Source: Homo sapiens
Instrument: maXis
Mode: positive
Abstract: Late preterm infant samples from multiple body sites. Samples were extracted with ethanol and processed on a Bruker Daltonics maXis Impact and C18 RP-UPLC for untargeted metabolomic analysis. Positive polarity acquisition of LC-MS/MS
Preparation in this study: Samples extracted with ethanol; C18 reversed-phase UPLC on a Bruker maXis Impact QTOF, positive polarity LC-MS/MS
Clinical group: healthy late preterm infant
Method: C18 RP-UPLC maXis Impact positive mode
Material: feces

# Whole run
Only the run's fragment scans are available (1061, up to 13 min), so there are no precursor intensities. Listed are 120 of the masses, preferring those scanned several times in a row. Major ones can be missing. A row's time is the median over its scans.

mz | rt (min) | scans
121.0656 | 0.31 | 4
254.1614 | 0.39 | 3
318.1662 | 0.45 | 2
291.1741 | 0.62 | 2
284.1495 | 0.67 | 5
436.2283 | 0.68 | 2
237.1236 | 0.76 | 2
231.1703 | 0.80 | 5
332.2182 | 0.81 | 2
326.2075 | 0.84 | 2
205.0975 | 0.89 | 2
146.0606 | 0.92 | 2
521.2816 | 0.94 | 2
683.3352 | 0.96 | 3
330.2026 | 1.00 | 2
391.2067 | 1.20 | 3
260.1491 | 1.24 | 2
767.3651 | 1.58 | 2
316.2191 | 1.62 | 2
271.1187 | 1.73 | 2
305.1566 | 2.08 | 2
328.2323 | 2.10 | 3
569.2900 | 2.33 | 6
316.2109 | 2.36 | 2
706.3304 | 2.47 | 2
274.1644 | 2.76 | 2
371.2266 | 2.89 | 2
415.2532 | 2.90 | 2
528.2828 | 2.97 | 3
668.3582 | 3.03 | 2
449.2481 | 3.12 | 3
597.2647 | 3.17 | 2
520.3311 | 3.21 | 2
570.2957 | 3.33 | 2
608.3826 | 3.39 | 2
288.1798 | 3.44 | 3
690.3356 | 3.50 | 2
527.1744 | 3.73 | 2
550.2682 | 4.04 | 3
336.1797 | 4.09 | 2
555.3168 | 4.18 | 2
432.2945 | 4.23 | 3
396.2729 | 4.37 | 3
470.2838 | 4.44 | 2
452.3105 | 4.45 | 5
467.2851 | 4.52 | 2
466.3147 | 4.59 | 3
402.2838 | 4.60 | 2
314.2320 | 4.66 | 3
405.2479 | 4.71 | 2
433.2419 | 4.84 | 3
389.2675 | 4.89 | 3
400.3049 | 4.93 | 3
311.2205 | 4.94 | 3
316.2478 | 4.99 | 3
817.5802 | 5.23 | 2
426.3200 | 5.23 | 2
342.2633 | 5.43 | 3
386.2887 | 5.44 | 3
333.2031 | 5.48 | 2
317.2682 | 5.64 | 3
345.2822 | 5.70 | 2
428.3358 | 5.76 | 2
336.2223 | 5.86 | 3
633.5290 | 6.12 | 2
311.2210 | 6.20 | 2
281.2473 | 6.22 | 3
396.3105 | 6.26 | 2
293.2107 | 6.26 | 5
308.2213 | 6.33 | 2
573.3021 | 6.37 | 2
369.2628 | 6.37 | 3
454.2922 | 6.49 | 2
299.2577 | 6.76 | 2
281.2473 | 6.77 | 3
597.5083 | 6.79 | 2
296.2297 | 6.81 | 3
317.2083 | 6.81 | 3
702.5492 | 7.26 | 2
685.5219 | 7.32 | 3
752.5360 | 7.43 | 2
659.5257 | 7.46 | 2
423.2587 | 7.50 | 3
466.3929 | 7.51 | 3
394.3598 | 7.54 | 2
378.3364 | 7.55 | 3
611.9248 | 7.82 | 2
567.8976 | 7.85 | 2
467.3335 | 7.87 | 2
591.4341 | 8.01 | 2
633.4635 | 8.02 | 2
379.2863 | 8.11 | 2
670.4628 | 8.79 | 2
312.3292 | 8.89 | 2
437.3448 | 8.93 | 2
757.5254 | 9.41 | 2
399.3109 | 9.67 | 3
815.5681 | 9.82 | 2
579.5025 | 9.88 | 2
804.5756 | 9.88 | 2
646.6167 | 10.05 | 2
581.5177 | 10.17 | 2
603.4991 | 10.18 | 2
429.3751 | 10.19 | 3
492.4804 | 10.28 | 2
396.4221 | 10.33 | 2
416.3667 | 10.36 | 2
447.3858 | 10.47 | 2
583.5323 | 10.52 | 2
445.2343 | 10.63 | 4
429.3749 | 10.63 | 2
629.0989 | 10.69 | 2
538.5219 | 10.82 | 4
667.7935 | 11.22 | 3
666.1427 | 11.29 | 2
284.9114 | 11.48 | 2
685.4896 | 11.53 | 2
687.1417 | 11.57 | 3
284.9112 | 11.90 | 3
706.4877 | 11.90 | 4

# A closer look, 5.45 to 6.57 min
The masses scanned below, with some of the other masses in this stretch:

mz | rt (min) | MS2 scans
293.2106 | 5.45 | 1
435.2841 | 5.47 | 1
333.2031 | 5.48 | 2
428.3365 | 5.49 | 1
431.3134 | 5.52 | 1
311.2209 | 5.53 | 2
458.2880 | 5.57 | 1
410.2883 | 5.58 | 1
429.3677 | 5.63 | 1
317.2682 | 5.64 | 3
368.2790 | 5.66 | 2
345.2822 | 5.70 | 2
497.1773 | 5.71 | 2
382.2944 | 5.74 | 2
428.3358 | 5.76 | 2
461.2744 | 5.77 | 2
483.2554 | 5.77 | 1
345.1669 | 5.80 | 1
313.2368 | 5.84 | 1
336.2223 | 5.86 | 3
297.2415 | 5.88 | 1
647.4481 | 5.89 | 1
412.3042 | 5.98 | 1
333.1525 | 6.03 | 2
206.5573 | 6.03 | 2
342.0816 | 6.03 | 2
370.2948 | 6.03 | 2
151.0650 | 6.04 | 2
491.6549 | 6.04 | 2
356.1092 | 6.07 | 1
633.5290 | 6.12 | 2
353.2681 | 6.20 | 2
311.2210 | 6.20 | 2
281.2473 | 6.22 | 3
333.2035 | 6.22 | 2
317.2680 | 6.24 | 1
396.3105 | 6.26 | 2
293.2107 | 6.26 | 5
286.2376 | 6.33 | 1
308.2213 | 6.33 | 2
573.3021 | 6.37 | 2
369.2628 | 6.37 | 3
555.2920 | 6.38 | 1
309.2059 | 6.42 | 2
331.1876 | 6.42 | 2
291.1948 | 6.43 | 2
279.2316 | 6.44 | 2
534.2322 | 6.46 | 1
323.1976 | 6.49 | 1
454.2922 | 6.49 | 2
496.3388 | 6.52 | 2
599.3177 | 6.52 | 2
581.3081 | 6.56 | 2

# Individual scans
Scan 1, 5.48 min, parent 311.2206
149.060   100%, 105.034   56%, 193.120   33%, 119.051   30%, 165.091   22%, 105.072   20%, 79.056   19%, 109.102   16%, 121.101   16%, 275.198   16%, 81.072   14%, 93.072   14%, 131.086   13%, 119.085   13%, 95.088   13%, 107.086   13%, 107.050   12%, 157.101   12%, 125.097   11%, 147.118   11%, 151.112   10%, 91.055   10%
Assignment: Composition C18H31O4+; not identified further.
Annotated peaks: 91.055 = C7H7+; 105.034 = C7H5O+; 107.050 = C7H7O+; 107.086 = C8H11+; 109.102 = C8H13+; 119.051 = C8H7O+; 119.085 = C9H11+; 121.101 = C9H13+; 125.097 = C8H13O+; 131.086 = C10H11+; 147.118 = C11H15+; 149.060 = C9H9O2+; 151.112 = C10H15O+; 157.101 = C12H13+; 165.091 = C10H13O2+

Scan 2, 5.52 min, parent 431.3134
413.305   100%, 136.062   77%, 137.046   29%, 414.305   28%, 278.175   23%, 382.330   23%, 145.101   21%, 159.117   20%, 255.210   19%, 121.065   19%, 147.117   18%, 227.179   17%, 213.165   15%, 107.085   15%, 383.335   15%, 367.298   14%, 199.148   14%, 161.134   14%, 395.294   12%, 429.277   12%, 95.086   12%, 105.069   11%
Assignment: Composition C27H43O4+; not identified further.
Annotated peaks: 95.086 = C7H11+; 105.069 = C8H9+; 107.085 = C8H11+; 121.065 = C8H9O+; 145.101 = C11H13+; 147.117 = C11H15+; 159.117 = C12H15+; 161.134 = C12H17+; 199.148 = C15H19+; 213.165 = C16H21+; 227.179 = C17H23+; 255.210 = C19H27+; 395.294 = C27H39O2+ (loss of 2 H2O); 413.305 = C27H41O3+ (loss of H2O)

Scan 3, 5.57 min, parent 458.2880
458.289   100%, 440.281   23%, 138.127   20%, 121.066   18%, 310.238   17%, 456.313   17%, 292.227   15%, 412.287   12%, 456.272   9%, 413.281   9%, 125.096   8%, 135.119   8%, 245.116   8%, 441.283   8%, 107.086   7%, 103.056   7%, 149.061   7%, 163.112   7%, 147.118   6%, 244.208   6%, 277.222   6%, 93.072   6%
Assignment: Best ion formula, uncertain: C27H40NO5+.
Annotated peaks: 103.056 = C8H7+; 107.086 = C8H11+; 121.066 = C8H9O+; 125.096 = C8H13O+; 138.127 = C9H16N+; 147.118 = C11H15+; 149.061 = C9H9O2+; 163.112 = C11H15O+; 244.208 = C17H26N+; 245.116 = C15H17O3+; 292.227 = C18H30NO2+; 310.238 = C18H32NO3+; 412.287 = C26H38NO3+ (loss of CH2O2); 440.281 = C27H38NO4+ (loss of H2O); 458.289 = C27H40NO5+ (precursor)

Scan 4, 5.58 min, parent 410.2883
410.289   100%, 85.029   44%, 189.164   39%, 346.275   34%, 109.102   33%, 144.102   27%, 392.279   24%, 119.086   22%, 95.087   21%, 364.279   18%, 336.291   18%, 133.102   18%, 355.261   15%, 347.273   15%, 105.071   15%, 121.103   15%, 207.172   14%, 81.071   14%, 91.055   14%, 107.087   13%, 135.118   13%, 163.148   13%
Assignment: acylcarnitine; CAR 16:3;O; C23H39NO5; [M+H]+.
Annotated peaks: 81.071 = C6H9+; 85.029 = C4H5O2+; 91.055 = C7H7+; 95.087 = C7H11+; 105.071 = C8H9+; 109.102 = C8H13+; 119.086 = C9H11+; 121.103 = C9H13+; 133.102 = C10H13+; 135.118 = C10H15+; 144.102 = C7H14NO2+; 163.148 = C12H19+; 189.164 = C14H21+; 336.291 = C21H38NO2+ (loss of C2H2O3); 346.275 = C22H36NO2+ (loss of CH2O2 + H2O); 392.279 = C23H38NO4+ (loss of H2O); 410.289 = C23H40NO5+ (precursor)

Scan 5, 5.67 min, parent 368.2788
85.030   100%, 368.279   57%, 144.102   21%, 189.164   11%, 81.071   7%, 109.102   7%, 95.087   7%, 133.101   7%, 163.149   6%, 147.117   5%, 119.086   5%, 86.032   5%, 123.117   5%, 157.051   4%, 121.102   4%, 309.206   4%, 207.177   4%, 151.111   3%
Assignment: Fragments are those of a acylcarnitine. Mass fits CAR 14:2, C21H37NO4, as [M+H]+.
Annotated peaks: 81.071 = C6H9+; 85.030 = C4H5O2+; 109.102 = C8H13+; 119.086 = C9H11+; 123.117 = C9H15+; 133.101 = C10H13+; 144.102 = C7H14NO2+; 147.117 = C11H15+; 157.051 = C7H9O4+; 163.149 = C12H19+; 189.164 = C14H21+; 368.279 = C21H38NO4+ (precursor)

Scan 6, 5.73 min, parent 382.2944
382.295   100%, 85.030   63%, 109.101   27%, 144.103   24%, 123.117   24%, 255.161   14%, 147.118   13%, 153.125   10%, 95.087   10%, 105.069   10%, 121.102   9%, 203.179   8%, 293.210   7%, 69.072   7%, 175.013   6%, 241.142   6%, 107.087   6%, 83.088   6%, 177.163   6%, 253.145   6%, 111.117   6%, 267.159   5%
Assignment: Composition C22H40NO4+; not identified further.
Annotated peaks: 85.030 = C4H5O2+; 95.087 = C7H11+; 105.069 = C8H9+; 107.087 = C8H11+; 109.101 = C8H13+; 111.117 = C8H15+; 121.102 = C9H13+; 123.117 = C9H15+; 144.103 = C7H14NO2+; 147.118 = C11H15+; 203.179 = C15H23+; 253.145 = C14H21O4+; 255.161 = C14H23O4+; 267.159 = C15H23O4+; 382.295 = C22H40NO4+ (precursor)

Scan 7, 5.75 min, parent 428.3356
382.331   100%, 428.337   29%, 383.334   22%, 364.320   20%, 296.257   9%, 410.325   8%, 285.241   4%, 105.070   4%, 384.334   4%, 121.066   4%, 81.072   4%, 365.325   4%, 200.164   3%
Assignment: Best ion formula, uncertain: C24H46NO5+.
Possible structures for C24H45NO5 [M+H]+ (probability): CCC(C)C(NC(=O)CCCCCCCCCCCCCCCCC(=O)O)C(=O)O (in silico) 0.10; CC(C)CC(NC(=O)CCCCCCCCCCCCCCCCC(=O)O)C(=O)O (in silico) 0.04; not listed 0.86
Annotated peaks: 105.070 = C8H9+; 285.241 = C17H33O3+; 364.320 = C23H42NO2+ (loss of CH2O2 + H2O); 382.331 = C23H44NO3+ (loss of CH2O2); 410.325 = C24H44NO4+ (loss of H2O); 428.337 = C24H46NO5+ (precursor)

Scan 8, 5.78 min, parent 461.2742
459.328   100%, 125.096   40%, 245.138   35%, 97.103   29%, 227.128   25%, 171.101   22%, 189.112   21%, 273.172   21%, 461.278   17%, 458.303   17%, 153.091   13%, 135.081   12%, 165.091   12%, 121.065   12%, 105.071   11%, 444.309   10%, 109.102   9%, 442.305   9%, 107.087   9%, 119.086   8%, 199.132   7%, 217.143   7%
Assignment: Likely formula C23H40O9 ([M+H]+, ion C23H41O9+). This scan alone may not settle the call.
Annotated peaks: 105.071 = C8H9+; 109.102 = C8H13+; 119.086 = C9H11+; 121.065 = C8H9O+; 125.096 = C8H13O+; 135.081 = C9H11O+; 153.091 = C9H13O2+; 165.091 = C10H13O2+; 171.101 = C9H15O3+; 189.112 = C9H17O4+; 217.143 = C11H21O4+; 227.128 = C12H19O4+; 245.138 = C12H21O5+; 273.172 = C14H25O5+; 461.278 = C23H41O9+ (precursor)

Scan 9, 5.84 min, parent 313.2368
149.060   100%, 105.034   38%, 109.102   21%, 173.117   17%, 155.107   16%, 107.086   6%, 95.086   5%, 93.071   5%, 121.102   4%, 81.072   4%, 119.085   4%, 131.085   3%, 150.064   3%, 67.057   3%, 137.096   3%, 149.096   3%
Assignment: Likely formula C18H32O4 ([M+H]+, ion C18H33O4+).
Annotated peaks: 93.071 = C7H9+; 95.086 = C7H11+; 105.034 = C7H5O+; 107.086 = C8H11+; 109.102 = C8H13+; 121.102 = C9H13+; 149.060 = C9H9O2+; 155.107 = C9H15O2+; 173.117 = C9H17O3+

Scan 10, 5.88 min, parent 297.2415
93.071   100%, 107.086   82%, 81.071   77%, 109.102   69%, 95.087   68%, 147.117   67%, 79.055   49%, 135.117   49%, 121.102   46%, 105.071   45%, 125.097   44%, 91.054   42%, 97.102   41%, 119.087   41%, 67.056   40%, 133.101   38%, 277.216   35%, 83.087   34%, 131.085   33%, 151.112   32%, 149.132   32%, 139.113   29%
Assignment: Composition C18H33O3+; not identified further.
Annotated peaks: 79.055 = C6H7+; 81.071 = C6H9+; 91.054 = C7H7+; 93.071 = C7H9+; 95.087 = C7H11+; 97.102 = C7H13+; 105.071 = C8H9+; 107.086 = C8H11+; 109.102 = C8H13+; 119.087 = C9H11+; 121.102 = C9H13+; 125.097 = C8H13O+; 131.085 = C10H11+; 133.101 = C10H13+; 135.117 = C10H15+; 139.113 = C9H15O+; 147.117 = C11H15+; 149.132 = C11H17+; 151.112 = C10H15O+

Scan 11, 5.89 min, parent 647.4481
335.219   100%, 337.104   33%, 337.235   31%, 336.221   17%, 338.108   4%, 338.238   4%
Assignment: Comes out with scan 9, and together they fit one molecule, C18H32O4, as [M+H]+ there and [2M+Na]+ here. That would make the ion C36H64NaO8+.
Annotated peaks: 335.219 = C18H32NaO4+; 337.235 = C18H34NaO4+

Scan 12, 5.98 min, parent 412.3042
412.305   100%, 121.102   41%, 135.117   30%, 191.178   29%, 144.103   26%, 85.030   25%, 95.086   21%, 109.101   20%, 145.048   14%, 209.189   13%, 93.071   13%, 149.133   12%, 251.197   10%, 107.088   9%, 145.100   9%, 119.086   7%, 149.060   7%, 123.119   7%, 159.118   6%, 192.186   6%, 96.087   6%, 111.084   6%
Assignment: Fragments are those of a acylcarnitine. Mass fits CAR 16:2;O, C23H41NO5, as [M+H]+.
Annotated peaks: 85.030 = C4H5O2+; 93.071 = C7H9+; 95.086 = C7H11+; 109.101 = C8H13+; 119.086 = C9H11+; 121.102 = C9H13+; 135.117 = C10H15+; 144.103 = C7H14NO2+; 145.100 = C11H13+; 149.060 = C9H9O2+; 149.133 = C11H17+; 159.118 = C12H15+; 209.189 = C14H25O+; 412.305 = C23H42NO5+ (precursor)

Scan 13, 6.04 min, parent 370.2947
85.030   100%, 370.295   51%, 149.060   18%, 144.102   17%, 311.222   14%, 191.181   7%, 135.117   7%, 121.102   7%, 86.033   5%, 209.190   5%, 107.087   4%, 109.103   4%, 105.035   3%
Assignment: acylcarnitine; CAR 14:1; C21H39NO4; [M+H]+.
Annotated peaks: 85.030 = C4H5O2+; 121.102 = C9H13+; 135.117 = C10H15+; 144.102 = C7H14NO2+; 149.060 = C9H9O2+; 191.181 = C14H23+; 209.190 = C14H25O+; 311.222 = C18H31O4+ (loss of C3H9N); 370.295 = C21H40NO4+ (precursor)

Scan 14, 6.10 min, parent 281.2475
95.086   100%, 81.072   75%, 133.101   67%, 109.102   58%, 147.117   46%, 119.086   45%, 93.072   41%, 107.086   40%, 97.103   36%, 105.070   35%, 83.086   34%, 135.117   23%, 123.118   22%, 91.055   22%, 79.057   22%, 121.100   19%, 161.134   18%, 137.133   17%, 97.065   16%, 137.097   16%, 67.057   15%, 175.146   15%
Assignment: Composition C18H33O2+; not identified further. Possibly formed in the source.
Annotated peaks: 83.086 = C6H11+; 91.055 = C7H7+; 95.086 = C7H11+; 97.065 = C6H9O+; 105.070 = C8H9+; 107.086 = C8H11+; 109.102 = C8H13+; 119.086 = C9H11+; 121.100 = C9H13+; 123.118 = C9H15+; 133.101 = C10H13+; 135.117 = C10H15+; 137.097 = C9H13O+; 137.133 = C10H17+; 147.117 = C11H15+

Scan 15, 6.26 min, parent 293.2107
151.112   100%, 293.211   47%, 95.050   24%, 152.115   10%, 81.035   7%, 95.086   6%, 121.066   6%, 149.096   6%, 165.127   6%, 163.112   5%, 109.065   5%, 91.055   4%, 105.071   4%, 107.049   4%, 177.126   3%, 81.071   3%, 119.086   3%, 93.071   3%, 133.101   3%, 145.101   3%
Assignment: Composition C18H29O3+; not identified further.
Annotated peaks: 91.055 = C7H7+; 95.050 = C6H7O+; 95.086 = C7H11+; 105.071 = C8H9+; 109.065 = C7H9O+; 121.066 = C8H9O+; 149.096 = C10H13O+; 151.112 = C10H15O+; 163.112 = C11H15O+; 165.127 = C11H17O+; 293.211 = C18H29O3+ (precursor)

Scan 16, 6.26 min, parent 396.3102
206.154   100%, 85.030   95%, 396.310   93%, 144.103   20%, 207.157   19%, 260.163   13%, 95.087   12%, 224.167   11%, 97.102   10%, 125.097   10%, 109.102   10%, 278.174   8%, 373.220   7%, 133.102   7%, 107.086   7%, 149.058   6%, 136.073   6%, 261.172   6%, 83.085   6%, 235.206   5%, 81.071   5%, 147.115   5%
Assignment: Composition C23H42NO4+; not identified further.
Annotated peaks: 81.071 = C6H9+; 83.085 = C6H11+; 85.030 = C4H5O2+; 95.087 = C7H11+; 97.102 = C7H13+; 107.086 = C8H11+; 109.102 = C8H13+; 125.097 = C8H13O+; 133.102 = C10H13+; 144.103 = C7H14NO2+; 206.154 = C13H20NO+; 224.167 = C13H22NO2+; 235.206 = C16H27O+; 396.310 = C23H42NO4+ (precursor)

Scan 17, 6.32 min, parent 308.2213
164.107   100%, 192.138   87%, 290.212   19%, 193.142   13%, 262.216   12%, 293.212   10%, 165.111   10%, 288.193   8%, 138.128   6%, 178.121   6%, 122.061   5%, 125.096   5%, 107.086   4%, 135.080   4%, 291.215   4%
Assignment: Composition C18H30NO3+; not identified further.
Annotated peaks: 122.061 = C7H8NO+; 125.096 = C8H13O+; 138.128 = C9H16N+; 164.107 = C10H14NO+; 192.138 = C12H18NO+; 262.216 = C17H28NO+ (loss of CH2O2); 290.212 = C18H28NO2+ (loss of H2O)

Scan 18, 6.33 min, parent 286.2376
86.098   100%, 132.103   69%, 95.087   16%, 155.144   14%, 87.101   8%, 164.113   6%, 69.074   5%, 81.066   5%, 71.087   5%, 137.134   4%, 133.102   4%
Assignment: Neutral formula C16H31NO3 ([M+H]+); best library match Leu-C10:0, SMILES CCCCCCCCCC(=O)NC(CC(C)C)C(=O)O. A positional isomer or stereoisomer could give the same spectrum.
Annotated peaks: 132.103 = C6H14NO2+; 133.102 = C10H13+; 137.134 = C10H17+; 155.144 = C10H19O+

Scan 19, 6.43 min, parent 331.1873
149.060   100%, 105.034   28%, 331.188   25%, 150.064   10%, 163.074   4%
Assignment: Tentatively 2-(2-heptoxyethoxy)ethyl benzoate, CCCCCCCOCCOCCOC(=O)c1ccccc1 (C18H28O4, [M+Na]+).
Possible structures for C18H28O4 [M+Na]+ (probability): 2-(2-heptoxyethoxy)ethyl benzoate, CCCCCCCOCCOCCOC(=O)c1ccccc1 0.58; not listed 0.42
Annotated peaks: 105.034 = C7H5O+; 149.060 = C9H9O2+; 163.074 = C8H12NaO2+; 331.188 = C18H28NaO4+ (precursor)

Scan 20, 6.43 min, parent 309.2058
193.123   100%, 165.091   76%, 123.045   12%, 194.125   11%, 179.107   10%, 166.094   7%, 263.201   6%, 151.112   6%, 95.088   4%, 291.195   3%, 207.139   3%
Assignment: Comes out with scan 19, and the two masses fit one molecule, C18H28O4, as [M+Na]+ there and [M+H]+ here. The ion is then C18H29O4+.
Annotated peaks: 123.045 = C7H7O2+; 151.112 = C10H15O+; 165.091 = C10H13O2+; 179.107 = C11H15O2+; 193.123 = C12H17O2+; 263.201 = C17H27O2+ (loss of CH2O2)

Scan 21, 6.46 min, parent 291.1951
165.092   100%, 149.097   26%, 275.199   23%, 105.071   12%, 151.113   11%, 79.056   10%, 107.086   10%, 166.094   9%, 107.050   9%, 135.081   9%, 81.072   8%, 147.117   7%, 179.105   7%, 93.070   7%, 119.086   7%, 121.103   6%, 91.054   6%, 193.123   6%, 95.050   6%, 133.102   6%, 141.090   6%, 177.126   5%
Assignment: Composition C18H27O3+; not identified further.
Annotated peaks: 79.056 = C6H7+; 91.054 = C7H7+; 93.070 = C7H9+; 95.050 = C6H7O+; 105.071 = C8H9+; 107.050 = C7H7O+; 107.086 = C8H11+; 119.086 = C9H11+; 133.102 = C10H13+; 135.081 = C9H11O+; 141.090 = C8H13O2+; 147.117 = C11H15+; 149.097 = C10H13O+; 151.113 = C10H15O+; 165.092 = C10H13O2+; 193.123 = C12H17O2+ (loss of C6H10O)

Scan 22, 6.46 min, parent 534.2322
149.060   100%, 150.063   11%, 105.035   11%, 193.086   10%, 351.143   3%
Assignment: Likely formula C27H32O10 ([M+NH4]+, ion C27H36NO10+).
Possible structures for C27H32O10 [M+NH4]+ (probability): O=C(CCCC(=O)OCCOCCOC(=O)c1ccccc1)OCCOCCOC(=O)c1ccccc1 (in silico) 0.20; not listed 0.80
Annotated peaks: 105.035 = C7H5O+; 149.060 = C9H9O2+; 193.086 = C11H13O3+

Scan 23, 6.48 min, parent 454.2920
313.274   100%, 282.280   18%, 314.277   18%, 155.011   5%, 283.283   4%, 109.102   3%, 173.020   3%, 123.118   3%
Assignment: lysophosphatidylethanolamine; LPE 16:0; C21H44NO7P; [M+H]+.
Annotated peaks: 155.011 = C3H8O5P+; 282.280 = C18H36NO+; 313.274 = C19H37O3+

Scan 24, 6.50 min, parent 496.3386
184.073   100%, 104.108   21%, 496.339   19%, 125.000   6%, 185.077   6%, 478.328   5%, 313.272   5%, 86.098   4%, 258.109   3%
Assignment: Level 3: LPC 16:0 | C24H50NO7P | [M+H]+. Branching and the place of the chain on the backbone are not determined.
Annotated peaks: 104.108 = C5H14NO+; 125.000 = C2H6O4P+; 184.073 = C5H15NO4P+; 313.272 = C19H37O3+; 478.328 = C24H49NO6P+ (loss of H2O); 496.339 = C24H51NO7P+ (precursor)

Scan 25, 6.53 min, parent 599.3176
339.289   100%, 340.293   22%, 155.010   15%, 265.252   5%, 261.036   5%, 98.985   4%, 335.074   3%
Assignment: Likely formula C27H51O12P ([M+H]+, ion C27H52O12P+). Class: Glycerophospholipids.
Annotated peaks: 98.985 = H4O4P+; 155.010 = C3H8O5P+; 265.252 = C18H33O+; 339.289 = C21H39O3+

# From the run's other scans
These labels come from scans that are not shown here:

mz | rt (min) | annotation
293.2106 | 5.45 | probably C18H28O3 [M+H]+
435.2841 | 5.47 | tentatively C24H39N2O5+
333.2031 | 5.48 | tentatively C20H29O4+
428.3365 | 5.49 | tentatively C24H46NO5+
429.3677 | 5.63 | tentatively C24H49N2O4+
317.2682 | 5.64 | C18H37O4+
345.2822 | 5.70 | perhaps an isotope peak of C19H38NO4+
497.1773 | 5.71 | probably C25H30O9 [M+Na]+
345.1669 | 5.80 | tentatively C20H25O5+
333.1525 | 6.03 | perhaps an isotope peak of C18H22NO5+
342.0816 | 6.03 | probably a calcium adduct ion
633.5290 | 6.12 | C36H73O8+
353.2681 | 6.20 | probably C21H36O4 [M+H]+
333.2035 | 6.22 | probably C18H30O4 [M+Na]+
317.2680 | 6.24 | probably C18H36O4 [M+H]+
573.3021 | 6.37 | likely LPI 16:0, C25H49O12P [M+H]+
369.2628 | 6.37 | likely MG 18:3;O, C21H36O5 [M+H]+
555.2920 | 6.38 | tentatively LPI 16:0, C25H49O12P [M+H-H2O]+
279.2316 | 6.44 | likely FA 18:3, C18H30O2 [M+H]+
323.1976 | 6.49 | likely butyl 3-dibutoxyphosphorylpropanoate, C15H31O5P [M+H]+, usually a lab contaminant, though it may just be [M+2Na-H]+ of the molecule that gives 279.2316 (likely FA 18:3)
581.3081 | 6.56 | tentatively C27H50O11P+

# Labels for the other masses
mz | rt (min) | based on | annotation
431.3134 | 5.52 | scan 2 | C27H43O4+
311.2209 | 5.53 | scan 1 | C18H31O4+
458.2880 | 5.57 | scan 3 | tentatively C27H40NO5+
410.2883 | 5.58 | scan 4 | CAR 16:3;O, C23H39NO5 [M+H]+
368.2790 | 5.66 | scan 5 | CAR 14:2, C21H37NO4 [M+H]+
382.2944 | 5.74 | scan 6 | C22H40NO4+
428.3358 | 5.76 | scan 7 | tentatively C24H46NO5+
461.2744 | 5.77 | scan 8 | probably C23H40O9 [M+H]+
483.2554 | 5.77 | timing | probably [M+Na]+ of the molecule that gives 461.2744 (C23H40O9)
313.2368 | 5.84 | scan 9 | probably C18H32O4 [M+H]+
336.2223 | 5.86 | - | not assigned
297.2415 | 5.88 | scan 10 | C18H33O3+
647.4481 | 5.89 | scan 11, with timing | probably [2M+Na]+ of the molecule that gives 313.2368 (C18H32O4)
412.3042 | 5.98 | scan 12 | CAR 16:2;O, C23H41NO5 [M+H]+
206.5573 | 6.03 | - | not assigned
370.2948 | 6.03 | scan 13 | CAR 14:1, C21H39NO4 [M+H]+
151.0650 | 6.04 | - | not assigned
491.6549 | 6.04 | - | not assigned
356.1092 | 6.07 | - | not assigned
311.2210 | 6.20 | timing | probably [M+H]+ of the molecule that gives 333.2035 (C18H30O4)
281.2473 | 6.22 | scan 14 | C18H33O2+
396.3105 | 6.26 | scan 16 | C23H42NO4+
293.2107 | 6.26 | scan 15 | C18H29O3+
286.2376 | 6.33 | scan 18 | putatively Leu-C10:0 or an isomer, C16H31NO3 [M+H]+
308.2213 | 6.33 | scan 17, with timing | C18H30NO3+, though it may just be [M+Na]+ of the molecule that gives 286.2376 (putatively Leu-C10:0 or an isomer)
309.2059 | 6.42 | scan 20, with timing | probably [M+H]+ of the molecule that gives 331.1876 (tentatively 2-(2-heptoxyethoxy)ethyl benzoate), usually a lab contaminant
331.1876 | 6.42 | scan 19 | tentatively 2-(2-heptoxyethoxy)ethyl benzoate, C18H28O4 [M+Na]+, usually a lab contaminant
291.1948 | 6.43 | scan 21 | C18H27O3+
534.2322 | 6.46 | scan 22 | probably C27H32O10 [M+NH4]+
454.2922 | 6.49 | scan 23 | LPE 16:0, C21H44NO7P [M+H]+
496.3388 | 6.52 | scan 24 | LPC 16:0, C24H50NO7P [M+H]+
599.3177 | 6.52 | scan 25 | probably C27H51O12P [M+H]+

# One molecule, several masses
- At 5.77 min, 2 masses probably come from one molecule, C23H40O9: 461.2744 [M+H]+ and 483.2554 [M+Na]+.
- At 5.84 min, 2 masses probably come from one molecule, C18H32O4: 313.2368 [M+H]+ and 647.4481 [2M+Na]+.
- At 6.22 min, 2 masses probably come from one molecule, C18H30O4: 333.2035 [M+Na]+ and 311.2210 [M+H]+.
- At 6.42 min, 2 masses probably come from one molecule, tentatively 2-(2-heptoxyethoxy)ethyl benzoate (C18H28O4), usually a lab contaminant: 331.1876 [M+Na]+ and 309.2059 [M+H]+.